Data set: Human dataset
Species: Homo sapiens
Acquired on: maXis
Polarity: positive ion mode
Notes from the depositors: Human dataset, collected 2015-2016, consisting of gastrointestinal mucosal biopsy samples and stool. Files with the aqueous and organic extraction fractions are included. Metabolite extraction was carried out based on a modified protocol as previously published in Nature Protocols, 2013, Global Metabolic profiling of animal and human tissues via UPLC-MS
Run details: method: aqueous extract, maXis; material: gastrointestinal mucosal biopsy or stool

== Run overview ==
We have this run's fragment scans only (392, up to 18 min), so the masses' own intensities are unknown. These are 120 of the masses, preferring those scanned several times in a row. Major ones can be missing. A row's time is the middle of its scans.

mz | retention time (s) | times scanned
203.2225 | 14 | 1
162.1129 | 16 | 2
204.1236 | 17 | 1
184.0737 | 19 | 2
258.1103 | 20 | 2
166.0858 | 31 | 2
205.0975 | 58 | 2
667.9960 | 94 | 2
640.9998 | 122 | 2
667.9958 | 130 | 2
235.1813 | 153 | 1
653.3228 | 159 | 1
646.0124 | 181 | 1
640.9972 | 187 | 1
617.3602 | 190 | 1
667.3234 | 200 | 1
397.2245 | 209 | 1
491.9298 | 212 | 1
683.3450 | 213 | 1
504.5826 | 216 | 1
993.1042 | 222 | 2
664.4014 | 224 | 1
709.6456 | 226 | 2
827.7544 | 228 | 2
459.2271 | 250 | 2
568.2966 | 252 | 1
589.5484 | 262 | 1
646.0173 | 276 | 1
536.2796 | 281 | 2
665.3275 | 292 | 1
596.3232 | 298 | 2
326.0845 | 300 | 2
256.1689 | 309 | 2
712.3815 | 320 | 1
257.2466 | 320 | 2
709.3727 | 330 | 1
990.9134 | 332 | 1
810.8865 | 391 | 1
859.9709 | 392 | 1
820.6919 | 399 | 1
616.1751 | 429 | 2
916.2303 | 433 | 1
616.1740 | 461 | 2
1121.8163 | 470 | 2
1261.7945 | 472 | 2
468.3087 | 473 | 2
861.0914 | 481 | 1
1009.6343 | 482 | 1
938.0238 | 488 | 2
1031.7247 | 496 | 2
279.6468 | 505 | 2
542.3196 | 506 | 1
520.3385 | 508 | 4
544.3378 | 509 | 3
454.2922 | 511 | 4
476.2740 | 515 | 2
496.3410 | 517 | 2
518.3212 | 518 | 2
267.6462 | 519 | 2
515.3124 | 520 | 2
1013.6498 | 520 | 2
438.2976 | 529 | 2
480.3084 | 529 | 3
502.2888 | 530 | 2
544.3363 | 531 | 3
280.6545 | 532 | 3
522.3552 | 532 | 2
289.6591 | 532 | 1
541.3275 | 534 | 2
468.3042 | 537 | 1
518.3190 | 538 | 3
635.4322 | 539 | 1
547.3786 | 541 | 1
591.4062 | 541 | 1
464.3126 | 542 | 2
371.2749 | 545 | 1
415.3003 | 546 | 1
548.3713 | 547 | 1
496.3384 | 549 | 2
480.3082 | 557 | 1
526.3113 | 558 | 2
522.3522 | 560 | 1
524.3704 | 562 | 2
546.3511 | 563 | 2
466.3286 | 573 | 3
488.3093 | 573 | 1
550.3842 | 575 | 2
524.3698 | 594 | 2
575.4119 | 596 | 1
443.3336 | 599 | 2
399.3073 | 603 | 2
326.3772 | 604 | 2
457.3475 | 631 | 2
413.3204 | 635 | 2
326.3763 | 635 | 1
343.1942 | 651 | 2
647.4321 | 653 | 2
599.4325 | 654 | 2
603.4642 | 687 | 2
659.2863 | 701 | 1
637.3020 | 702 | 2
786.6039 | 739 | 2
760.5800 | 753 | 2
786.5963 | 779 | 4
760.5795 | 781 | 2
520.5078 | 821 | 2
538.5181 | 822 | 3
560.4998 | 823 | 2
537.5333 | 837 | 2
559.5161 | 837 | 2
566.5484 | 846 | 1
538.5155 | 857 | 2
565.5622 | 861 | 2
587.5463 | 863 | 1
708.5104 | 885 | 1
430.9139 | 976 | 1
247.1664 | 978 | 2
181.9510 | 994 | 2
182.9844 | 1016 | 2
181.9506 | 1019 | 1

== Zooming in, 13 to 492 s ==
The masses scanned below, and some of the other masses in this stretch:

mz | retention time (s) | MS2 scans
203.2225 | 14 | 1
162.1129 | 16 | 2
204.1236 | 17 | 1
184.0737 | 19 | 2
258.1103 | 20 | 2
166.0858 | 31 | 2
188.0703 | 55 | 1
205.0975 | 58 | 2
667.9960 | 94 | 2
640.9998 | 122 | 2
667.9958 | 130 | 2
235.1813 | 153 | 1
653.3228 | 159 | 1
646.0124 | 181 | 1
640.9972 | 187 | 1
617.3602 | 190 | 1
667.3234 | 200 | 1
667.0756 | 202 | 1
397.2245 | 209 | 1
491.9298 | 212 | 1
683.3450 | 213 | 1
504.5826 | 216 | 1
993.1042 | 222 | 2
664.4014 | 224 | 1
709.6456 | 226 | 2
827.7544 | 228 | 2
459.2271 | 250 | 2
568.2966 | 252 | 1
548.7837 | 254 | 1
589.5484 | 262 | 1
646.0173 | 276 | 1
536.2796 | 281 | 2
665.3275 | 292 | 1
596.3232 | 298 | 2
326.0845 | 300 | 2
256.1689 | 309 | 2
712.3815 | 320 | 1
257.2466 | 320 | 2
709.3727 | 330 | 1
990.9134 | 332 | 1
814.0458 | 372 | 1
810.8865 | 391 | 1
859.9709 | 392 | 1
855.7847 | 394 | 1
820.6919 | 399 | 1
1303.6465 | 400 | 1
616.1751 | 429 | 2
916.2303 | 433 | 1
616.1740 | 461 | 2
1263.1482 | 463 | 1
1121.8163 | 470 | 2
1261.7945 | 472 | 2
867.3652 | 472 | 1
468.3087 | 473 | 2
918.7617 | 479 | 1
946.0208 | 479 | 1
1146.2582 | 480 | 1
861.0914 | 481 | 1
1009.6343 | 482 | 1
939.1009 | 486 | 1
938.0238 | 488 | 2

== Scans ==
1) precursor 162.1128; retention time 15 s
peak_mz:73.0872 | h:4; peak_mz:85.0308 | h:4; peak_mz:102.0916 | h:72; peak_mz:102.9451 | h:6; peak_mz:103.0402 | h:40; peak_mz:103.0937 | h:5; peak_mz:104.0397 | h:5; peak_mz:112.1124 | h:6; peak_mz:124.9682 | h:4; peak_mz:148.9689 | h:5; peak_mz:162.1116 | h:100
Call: Likely formula C7H16NO3 ([M]+, ion C7H16NO3+). This scan alone may not settle the call. Confidence 0.74.
Candidates for C7H16NO3 [M]+, with the chance of each: CC(=O)OC(O)C[N+](C)(C)C (in silico), p=12%; Carnitine, C[N+](C)(C)CC(O)CC(=O)O, p=10%; (2-hydroxy-3-methoxy-3-oxopropyl)-trimethylazanium, COC(=O)C(O)C[N+](C)(C)C, p=6%; not listed, p=72%
Annotated peaks: 102.0916 C5H12NO+ (C2H4O2 lost); 162.1116 C7H16NO3+ (precursor)

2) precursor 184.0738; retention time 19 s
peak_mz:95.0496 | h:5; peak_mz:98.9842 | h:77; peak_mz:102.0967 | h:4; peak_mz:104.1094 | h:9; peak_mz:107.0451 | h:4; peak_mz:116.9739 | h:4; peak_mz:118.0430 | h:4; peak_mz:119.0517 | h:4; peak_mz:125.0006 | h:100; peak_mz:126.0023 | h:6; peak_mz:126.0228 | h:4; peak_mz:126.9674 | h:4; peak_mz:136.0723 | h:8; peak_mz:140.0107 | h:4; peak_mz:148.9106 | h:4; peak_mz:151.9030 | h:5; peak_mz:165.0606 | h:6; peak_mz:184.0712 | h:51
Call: Ion formula C5H15NO4P+; adduct and structure open. This scan alone may not settle the call. Confidence 0.96.
Annotated peaks: 98.9842 H4O4P+ (C5H11N lost); 125.0006 C2H6O4P+ (C3H9N lost); 140.0107 C2H7NO4P+ (C3H8 lost); 184.0712 C5H15NO4P+ (precursor)

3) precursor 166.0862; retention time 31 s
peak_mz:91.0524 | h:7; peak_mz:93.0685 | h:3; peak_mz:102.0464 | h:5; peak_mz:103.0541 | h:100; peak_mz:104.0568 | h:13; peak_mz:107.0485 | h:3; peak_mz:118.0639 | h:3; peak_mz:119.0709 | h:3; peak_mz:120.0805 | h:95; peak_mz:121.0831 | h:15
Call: Tentatively Phenylalanine, NC(Cc1ccccc1)C(=O)O (C9H11NO2, [M+H]+). Confidence 0.67.
Candidates for C9H11NO2 [M+H]+, with the chance of each: Phenylalanine, NC(Cc1ccccc1)C(=O)O, p=67%; not listed, p=33%
Annotated peaks: 103.0541 C8H7+ (CH5NO2 lost); 120.0805 C8H10N+ (CH2O2 lost)

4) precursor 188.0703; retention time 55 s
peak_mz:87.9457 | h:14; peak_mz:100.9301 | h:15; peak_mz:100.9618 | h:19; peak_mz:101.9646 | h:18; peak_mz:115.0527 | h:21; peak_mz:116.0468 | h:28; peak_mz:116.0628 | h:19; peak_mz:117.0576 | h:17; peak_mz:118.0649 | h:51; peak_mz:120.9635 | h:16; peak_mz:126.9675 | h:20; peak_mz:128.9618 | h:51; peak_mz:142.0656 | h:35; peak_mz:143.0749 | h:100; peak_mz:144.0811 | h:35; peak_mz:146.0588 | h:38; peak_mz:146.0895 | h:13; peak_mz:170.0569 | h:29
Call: Ion formula C11H10NO2+; adduct and structure open. Much of the strong signal is not assigned to this ion.

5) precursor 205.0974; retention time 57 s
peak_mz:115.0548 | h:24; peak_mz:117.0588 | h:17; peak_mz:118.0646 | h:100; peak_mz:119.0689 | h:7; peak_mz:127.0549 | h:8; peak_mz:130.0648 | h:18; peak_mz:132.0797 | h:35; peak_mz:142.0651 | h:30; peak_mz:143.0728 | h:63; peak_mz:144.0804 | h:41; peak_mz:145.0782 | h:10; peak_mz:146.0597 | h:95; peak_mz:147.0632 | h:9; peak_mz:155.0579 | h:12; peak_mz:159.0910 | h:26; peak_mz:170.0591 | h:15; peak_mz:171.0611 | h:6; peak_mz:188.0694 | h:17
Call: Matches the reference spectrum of Tryptophan. Formula C11H12N2O2, ion [M+H]+, structure NC(Cc1c[nH]c2ccccc12)C(=O)O.
Annotated peaks: 115.0548 C9H7+ (C2H6N2O2 lost); 118.0646 C8H8N+ (piece *c1c[nH]c2ccccc12); 127.0549 C10H7+ (CH6N2O2 lost); 130.0648 C9H8N+ indolylmethyl (quinolinium); 132.0797 C9H10N+ (piece *Cc1c[nH]c2ccccc12); 142.0651 C10H8N+ (CH5NO2 lost); 144.0804 C10H10N+ (CH3NO2 lost); 146.0597 C9H8NO+ (C2H5NO lost); 159.0910 C10H11N2+ tryptophan immonium; 170.0591 C11H8NO+ (H2O + NH3 lost); 188.0694 C11H10NO2+ (NH3 lost)

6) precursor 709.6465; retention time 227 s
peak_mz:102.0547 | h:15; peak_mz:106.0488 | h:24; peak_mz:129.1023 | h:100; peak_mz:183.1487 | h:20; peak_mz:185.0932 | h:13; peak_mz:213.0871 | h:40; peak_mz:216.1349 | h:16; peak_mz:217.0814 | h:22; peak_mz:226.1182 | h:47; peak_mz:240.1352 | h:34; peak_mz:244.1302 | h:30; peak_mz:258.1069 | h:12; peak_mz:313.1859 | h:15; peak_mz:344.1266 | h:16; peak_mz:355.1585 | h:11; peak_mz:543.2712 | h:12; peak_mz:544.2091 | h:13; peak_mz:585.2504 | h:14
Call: Fragments with one fitting formula: 106.0488 C3H8NO3+, 102.0547 C4H8NO2+. Ranked ion formulas (unconfirmed): C43H85N2O5+, score 0.10.

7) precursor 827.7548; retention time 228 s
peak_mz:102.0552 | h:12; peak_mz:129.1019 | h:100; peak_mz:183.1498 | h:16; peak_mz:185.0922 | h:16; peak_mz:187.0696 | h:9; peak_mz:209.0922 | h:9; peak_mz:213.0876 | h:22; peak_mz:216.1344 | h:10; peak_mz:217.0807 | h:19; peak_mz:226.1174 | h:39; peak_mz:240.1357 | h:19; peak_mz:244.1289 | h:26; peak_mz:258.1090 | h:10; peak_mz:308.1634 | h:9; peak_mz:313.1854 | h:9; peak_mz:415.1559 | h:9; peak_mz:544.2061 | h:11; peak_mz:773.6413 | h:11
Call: Fragments with one fitting formula: 102.0552 C4H8NO2+.

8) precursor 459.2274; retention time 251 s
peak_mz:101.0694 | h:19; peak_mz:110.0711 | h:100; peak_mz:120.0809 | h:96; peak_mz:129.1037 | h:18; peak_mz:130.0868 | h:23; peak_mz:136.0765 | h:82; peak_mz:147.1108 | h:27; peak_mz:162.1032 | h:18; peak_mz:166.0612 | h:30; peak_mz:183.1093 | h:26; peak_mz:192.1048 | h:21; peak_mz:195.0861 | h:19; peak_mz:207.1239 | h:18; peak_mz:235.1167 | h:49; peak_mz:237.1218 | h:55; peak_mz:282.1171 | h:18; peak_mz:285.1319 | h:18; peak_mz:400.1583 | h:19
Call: Fragments with one fitting formula: 136.0765 C8H10NO+, 130.0868 C6H12NO2+, 120.0809 C8H10N+, 101.0694 C4H9N2O+.

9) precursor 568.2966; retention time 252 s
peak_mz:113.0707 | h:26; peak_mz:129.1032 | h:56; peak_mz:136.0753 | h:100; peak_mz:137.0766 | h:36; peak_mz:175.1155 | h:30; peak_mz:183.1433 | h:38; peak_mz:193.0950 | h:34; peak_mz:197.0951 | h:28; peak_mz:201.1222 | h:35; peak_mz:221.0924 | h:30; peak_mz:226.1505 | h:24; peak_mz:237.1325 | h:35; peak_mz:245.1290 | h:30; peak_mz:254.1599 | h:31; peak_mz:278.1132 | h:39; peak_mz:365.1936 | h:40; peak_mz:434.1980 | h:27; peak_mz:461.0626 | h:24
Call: Fragments with one fitting formula: 129.1032 C6H13N2O+, 113.0707 C5H9N2O+.

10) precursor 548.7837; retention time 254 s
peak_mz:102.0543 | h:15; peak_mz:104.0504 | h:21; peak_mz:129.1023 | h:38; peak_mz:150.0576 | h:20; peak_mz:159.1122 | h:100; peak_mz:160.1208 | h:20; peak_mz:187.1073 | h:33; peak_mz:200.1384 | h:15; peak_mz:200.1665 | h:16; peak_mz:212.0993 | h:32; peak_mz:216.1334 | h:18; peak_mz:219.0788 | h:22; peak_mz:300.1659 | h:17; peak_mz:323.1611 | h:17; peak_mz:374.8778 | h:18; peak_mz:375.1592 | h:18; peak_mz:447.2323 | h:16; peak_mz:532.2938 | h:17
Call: Fragments with one fitting formula: 104.0504 C7H6N+, 102.0543 C4H8NO2+.

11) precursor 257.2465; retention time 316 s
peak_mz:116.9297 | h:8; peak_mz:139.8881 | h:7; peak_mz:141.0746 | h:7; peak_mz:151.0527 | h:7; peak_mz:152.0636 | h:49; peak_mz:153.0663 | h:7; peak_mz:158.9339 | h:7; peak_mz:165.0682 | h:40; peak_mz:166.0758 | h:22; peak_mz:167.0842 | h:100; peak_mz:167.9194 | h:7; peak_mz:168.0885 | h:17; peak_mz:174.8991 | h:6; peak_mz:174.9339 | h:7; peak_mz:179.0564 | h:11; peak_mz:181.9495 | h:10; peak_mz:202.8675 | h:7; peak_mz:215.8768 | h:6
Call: Ion formula probably C16H33O2+. Much of the strong signal is not assigned to this ion.

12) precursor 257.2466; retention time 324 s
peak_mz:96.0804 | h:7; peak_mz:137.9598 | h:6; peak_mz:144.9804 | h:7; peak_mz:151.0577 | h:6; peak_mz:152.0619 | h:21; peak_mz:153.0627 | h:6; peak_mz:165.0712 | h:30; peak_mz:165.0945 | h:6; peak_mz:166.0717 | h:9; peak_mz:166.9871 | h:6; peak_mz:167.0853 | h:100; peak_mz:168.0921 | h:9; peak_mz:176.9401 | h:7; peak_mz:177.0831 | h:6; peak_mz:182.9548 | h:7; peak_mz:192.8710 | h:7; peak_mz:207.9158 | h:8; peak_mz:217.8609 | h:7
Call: Ion formula probably C16H33O2+. Much of the strong signal is not assigned to this ion.

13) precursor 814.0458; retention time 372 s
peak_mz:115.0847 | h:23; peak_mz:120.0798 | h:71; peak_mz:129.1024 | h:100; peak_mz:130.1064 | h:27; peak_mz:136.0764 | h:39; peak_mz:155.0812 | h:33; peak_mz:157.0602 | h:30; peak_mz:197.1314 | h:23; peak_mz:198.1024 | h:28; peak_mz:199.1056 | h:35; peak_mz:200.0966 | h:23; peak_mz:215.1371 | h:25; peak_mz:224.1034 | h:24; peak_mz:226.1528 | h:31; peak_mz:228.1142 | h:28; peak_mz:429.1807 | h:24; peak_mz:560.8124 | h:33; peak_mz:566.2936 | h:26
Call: Fragments with one fitting formula: 136.0764 C8H10NO+.

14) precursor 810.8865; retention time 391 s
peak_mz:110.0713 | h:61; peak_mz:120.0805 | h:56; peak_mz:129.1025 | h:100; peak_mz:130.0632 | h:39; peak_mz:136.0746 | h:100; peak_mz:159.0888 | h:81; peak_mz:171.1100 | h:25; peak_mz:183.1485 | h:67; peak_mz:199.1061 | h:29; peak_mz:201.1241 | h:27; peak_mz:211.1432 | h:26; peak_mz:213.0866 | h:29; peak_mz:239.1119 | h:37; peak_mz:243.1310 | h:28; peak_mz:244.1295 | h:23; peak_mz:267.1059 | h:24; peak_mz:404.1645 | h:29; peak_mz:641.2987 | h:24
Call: Fragments with one fitting formula: 120.0805 C8H10N+.

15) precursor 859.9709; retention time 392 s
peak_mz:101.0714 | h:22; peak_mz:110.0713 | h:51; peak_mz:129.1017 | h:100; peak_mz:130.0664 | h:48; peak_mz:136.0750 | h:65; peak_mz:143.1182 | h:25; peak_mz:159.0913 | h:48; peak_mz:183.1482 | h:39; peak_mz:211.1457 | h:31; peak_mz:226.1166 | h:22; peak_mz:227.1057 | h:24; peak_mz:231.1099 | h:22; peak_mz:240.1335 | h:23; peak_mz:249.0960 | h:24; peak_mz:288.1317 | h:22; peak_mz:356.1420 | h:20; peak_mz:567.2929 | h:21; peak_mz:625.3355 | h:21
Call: Fragments with one fitting formula: 143.1182 C7H15N2O+, 101.0714 C4H9N2O+.

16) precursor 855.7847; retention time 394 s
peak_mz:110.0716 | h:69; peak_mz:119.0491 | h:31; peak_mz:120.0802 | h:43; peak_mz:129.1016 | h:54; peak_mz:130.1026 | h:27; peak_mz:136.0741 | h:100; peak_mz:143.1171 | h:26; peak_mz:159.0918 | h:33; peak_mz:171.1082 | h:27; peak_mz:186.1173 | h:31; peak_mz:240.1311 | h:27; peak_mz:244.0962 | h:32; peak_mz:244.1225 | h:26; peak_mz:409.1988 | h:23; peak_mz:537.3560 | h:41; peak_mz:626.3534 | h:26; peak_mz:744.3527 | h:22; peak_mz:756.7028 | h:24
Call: Fragments with one fitting formula: 120.0802 C8H10N+.

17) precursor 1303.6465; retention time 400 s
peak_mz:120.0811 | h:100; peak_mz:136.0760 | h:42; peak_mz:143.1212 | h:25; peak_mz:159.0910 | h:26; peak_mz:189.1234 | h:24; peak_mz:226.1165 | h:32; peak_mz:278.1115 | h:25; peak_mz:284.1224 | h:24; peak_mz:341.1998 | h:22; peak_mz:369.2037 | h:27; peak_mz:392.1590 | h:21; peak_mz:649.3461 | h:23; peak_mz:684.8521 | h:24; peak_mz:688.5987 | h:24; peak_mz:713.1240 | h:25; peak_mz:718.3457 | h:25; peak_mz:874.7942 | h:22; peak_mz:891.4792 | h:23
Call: Fragments with one fitting formula: 136.0760 C8H10NO+, 120.0811 C8H10N+.

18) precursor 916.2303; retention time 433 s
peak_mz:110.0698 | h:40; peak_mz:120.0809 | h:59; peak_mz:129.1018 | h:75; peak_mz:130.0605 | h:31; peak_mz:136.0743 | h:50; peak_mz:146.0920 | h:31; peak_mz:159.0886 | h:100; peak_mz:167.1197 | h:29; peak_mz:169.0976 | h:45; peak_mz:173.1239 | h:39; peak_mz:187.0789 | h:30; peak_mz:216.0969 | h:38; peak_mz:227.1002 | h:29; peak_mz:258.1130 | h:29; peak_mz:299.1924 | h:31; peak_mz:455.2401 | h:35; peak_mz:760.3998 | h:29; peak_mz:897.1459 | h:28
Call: Fragments with one fitting formula: 120.0809 C8H10N+.

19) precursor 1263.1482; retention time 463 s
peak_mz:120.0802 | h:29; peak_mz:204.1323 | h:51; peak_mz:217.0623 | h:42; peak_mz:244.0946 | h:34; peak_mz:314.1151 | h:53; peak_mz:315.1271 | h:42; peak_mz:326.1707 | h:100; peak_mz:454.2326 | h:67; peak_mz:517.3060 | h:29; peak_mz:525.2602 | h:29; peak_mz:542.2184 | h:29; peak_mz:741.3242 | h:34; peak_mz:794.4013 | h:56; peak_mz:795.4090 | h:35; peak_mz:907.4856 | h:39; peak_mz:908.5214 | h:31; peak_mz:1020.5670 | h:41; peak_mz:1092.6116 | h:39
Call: Fragments with one fitting formula: 120.0802 C8H10N+.

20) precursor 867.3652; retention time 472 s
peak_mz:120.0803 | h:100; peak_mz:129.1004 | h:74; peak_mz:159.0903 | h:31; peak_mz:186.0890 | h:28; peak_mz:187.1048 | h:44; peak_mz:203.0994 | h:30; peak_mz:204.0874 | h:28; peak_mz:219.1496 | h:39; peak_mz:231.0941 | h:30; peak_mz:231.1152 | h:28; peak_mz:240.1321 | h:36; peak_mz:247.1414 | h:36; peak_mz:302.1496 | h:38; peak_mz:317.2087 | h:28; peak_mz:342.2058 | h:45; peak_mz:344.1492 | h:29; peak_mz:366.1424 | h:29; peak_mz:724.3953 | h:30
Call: Fragments with one fitting formula: 120.0803 C8H10N+.

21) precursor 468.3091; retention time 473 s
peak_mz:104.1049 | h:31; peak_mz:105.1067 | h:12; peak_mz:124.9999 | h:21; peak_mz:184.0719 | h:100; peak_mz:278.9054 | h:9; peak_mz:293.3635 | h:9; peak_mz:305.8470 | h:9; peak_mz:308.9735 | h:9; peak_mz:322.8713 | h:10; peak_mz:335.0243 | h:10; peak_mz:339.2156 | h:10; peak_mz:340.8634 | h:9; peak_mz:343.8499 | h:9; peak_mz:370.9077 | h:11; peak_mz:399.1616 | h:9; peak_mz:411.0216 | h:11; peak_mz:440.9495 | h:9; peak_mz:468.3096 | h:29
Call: Ion formula probably C22H47NO7P+. Confidence 0.84. Likely class: Glycerophospholipids.
Annotated peaks: 124.9999 C2H6O4P+; 184.0719 C5H15NO4P+; 468.3096 C22H47NO7P+ (precursor)

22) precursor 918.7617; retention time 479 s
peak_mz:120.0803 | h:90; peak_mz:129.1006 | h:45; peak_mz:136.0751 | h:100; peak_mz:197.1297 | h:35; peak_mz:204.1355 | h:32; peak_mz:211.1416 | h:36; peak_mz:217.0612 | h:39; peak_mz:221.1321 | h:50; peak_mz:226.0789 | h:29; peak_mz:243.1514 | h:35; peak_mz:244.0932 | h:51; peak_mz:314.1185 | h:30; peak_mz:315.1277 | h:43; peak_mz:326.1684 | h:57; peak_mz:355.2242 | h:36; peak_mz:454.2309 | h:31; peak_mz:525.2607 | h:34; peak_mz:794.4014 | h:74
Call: Fragments with one fitting formula: 120.0803 C8H10N+.

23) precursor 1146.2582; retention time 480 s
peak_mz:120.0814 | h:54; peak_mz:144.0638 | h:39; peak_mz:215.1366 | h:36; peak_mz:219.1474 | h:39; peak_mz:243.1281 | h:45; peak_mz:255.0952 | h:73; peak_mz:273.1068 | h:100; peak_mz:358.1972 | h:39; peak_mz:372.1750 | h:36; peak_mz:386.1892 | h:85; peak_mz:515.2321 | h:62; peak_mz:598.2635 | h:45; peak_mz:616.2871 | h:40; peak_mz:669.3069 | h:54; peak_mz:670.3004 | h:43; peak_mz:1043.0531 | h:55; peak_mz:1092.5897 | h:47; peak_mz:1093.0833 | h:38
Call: Fragments with one fitting formula: 120.0814 C8H10N+.

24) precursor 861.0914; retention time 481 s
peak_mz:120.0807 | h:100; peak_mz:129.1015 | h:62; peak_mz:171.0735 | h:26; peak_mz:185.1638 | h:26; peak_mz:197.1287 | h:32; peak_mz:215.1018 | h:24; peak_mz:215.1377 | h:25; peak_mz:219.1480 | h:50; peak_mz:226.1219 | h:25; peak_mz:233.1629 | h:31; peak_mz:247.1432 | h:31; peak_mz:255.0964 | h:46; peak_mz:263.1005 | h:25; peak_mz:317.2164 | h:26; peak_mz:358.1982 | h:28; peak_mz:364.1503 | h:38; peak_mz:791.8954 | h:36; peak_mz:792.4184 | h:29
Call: Fragments with one fitting formula: 120.0807 C8H10N+.

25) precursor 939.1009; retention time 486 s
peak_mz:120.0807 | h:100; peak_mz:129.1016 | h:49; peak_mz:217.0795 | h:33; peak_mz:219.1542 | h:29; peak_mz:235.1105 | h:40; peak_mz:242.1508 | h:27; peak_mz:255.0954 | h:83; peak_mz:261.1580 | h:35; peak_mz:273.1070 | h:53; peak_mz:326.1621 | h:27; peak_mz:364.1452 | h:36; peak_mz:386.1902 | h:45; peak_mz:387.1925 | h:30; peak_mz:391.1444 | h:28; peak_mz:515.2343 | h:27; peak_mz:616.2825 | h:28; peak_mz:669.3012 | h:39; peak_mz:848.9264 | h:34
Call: Fragments with one fitting formula: 120.0807 C8H10N+.

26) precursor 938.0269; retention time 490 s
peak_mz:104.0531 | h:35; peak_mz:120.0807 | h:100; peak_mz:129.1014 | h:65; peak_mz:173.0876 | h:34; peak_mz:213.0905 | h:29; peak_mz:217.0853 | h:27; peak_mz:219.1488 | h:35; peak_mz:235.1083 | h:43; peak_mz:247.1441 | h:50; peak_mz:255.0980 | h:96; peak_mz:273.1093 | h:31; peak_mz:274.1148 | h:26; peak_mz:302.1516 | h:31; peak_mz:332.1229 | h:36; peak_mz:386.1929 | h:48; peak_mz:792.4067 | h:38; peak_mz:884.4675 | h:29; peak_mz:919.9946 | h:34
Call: Fragments with one fitting formula: 120.0807 C8H10N+.

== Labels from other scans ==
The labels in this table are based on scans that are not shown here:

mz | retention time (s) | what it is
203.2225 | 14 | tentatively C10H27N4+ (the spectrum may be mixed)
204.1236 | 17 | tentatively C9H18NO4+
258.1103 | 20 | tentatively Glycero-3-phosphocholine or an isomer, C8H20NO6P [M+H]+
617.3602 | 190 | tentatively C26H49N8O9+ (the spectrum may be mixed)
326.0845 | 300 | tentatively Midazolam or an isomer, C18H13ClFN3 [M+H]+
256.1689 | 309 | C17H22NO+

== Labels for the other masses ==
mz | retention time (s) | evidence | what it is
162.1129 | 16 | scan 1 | probably C7H16NO3 [M]+
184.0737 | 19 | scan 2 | probably C5H15NO4P+
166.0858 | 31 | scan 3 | tentatively Phenylalanine, C9H11NO2 [M+H]+
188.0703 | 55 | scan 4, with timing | probably [M+H-NH3]+ of the molecule that gives 205.0975 (putatively Tryptophan)
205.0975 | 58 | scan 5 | putatively Tryptophan, C11H12N2O2 [M+H]+
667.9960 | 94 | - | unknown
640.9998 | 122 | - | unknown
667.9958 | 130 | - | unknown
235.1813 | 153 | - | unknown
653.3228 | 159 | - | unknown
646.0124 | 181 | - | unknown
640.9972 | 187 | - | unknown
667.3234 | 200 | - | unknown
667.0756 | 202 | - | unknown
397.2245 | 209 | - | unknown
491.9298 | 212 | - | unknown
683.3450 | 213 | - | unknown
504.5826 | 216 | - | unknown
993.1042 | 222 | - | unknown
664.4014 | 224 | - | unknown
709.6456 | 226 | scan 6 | unknown
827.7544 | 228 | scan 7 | unknown
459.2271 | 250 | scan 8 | unknown
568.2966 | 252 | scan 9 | unknown
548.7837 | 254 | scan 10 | unknown
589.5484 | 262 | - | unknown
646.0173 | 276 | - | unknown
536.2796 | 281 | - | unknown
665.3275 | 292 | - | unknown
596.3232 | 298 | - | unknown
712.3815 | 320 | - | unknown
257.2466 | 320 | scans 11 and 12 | tentatively C16H33O2+ (the spectrum may be mixed)
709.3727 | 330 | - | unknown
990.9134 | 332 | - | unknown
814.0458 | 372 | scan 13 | unknown
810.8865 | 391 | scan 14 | unknown
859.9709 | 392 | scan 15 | unknown
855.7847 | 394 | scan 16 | unknown
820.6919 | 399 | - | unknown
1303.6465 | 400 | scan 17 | unknown
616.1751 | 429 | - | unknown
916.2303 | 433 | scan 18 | unknown
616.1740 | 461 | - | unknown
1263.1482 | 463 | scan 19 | unknown
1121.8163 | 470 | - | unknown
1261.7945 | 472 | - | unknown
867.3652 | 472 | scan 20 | unknown
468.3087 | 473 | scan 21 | tentatively C22H47NO7P+
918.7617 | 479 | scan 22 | unknown
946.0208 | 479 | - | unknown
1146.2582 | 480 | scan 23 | unknown
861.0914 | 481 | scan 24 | unknown
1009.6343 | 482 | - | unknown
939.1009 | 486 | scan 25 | unknown
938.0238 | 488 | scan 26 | unknown

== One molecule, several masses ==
- At 58 s, 2 masses probably come from one molecule, putatively Tryptophan (C11H12N2O2): 205.0975 [M+H]+ and 188.0703 [M+H-NH3]+.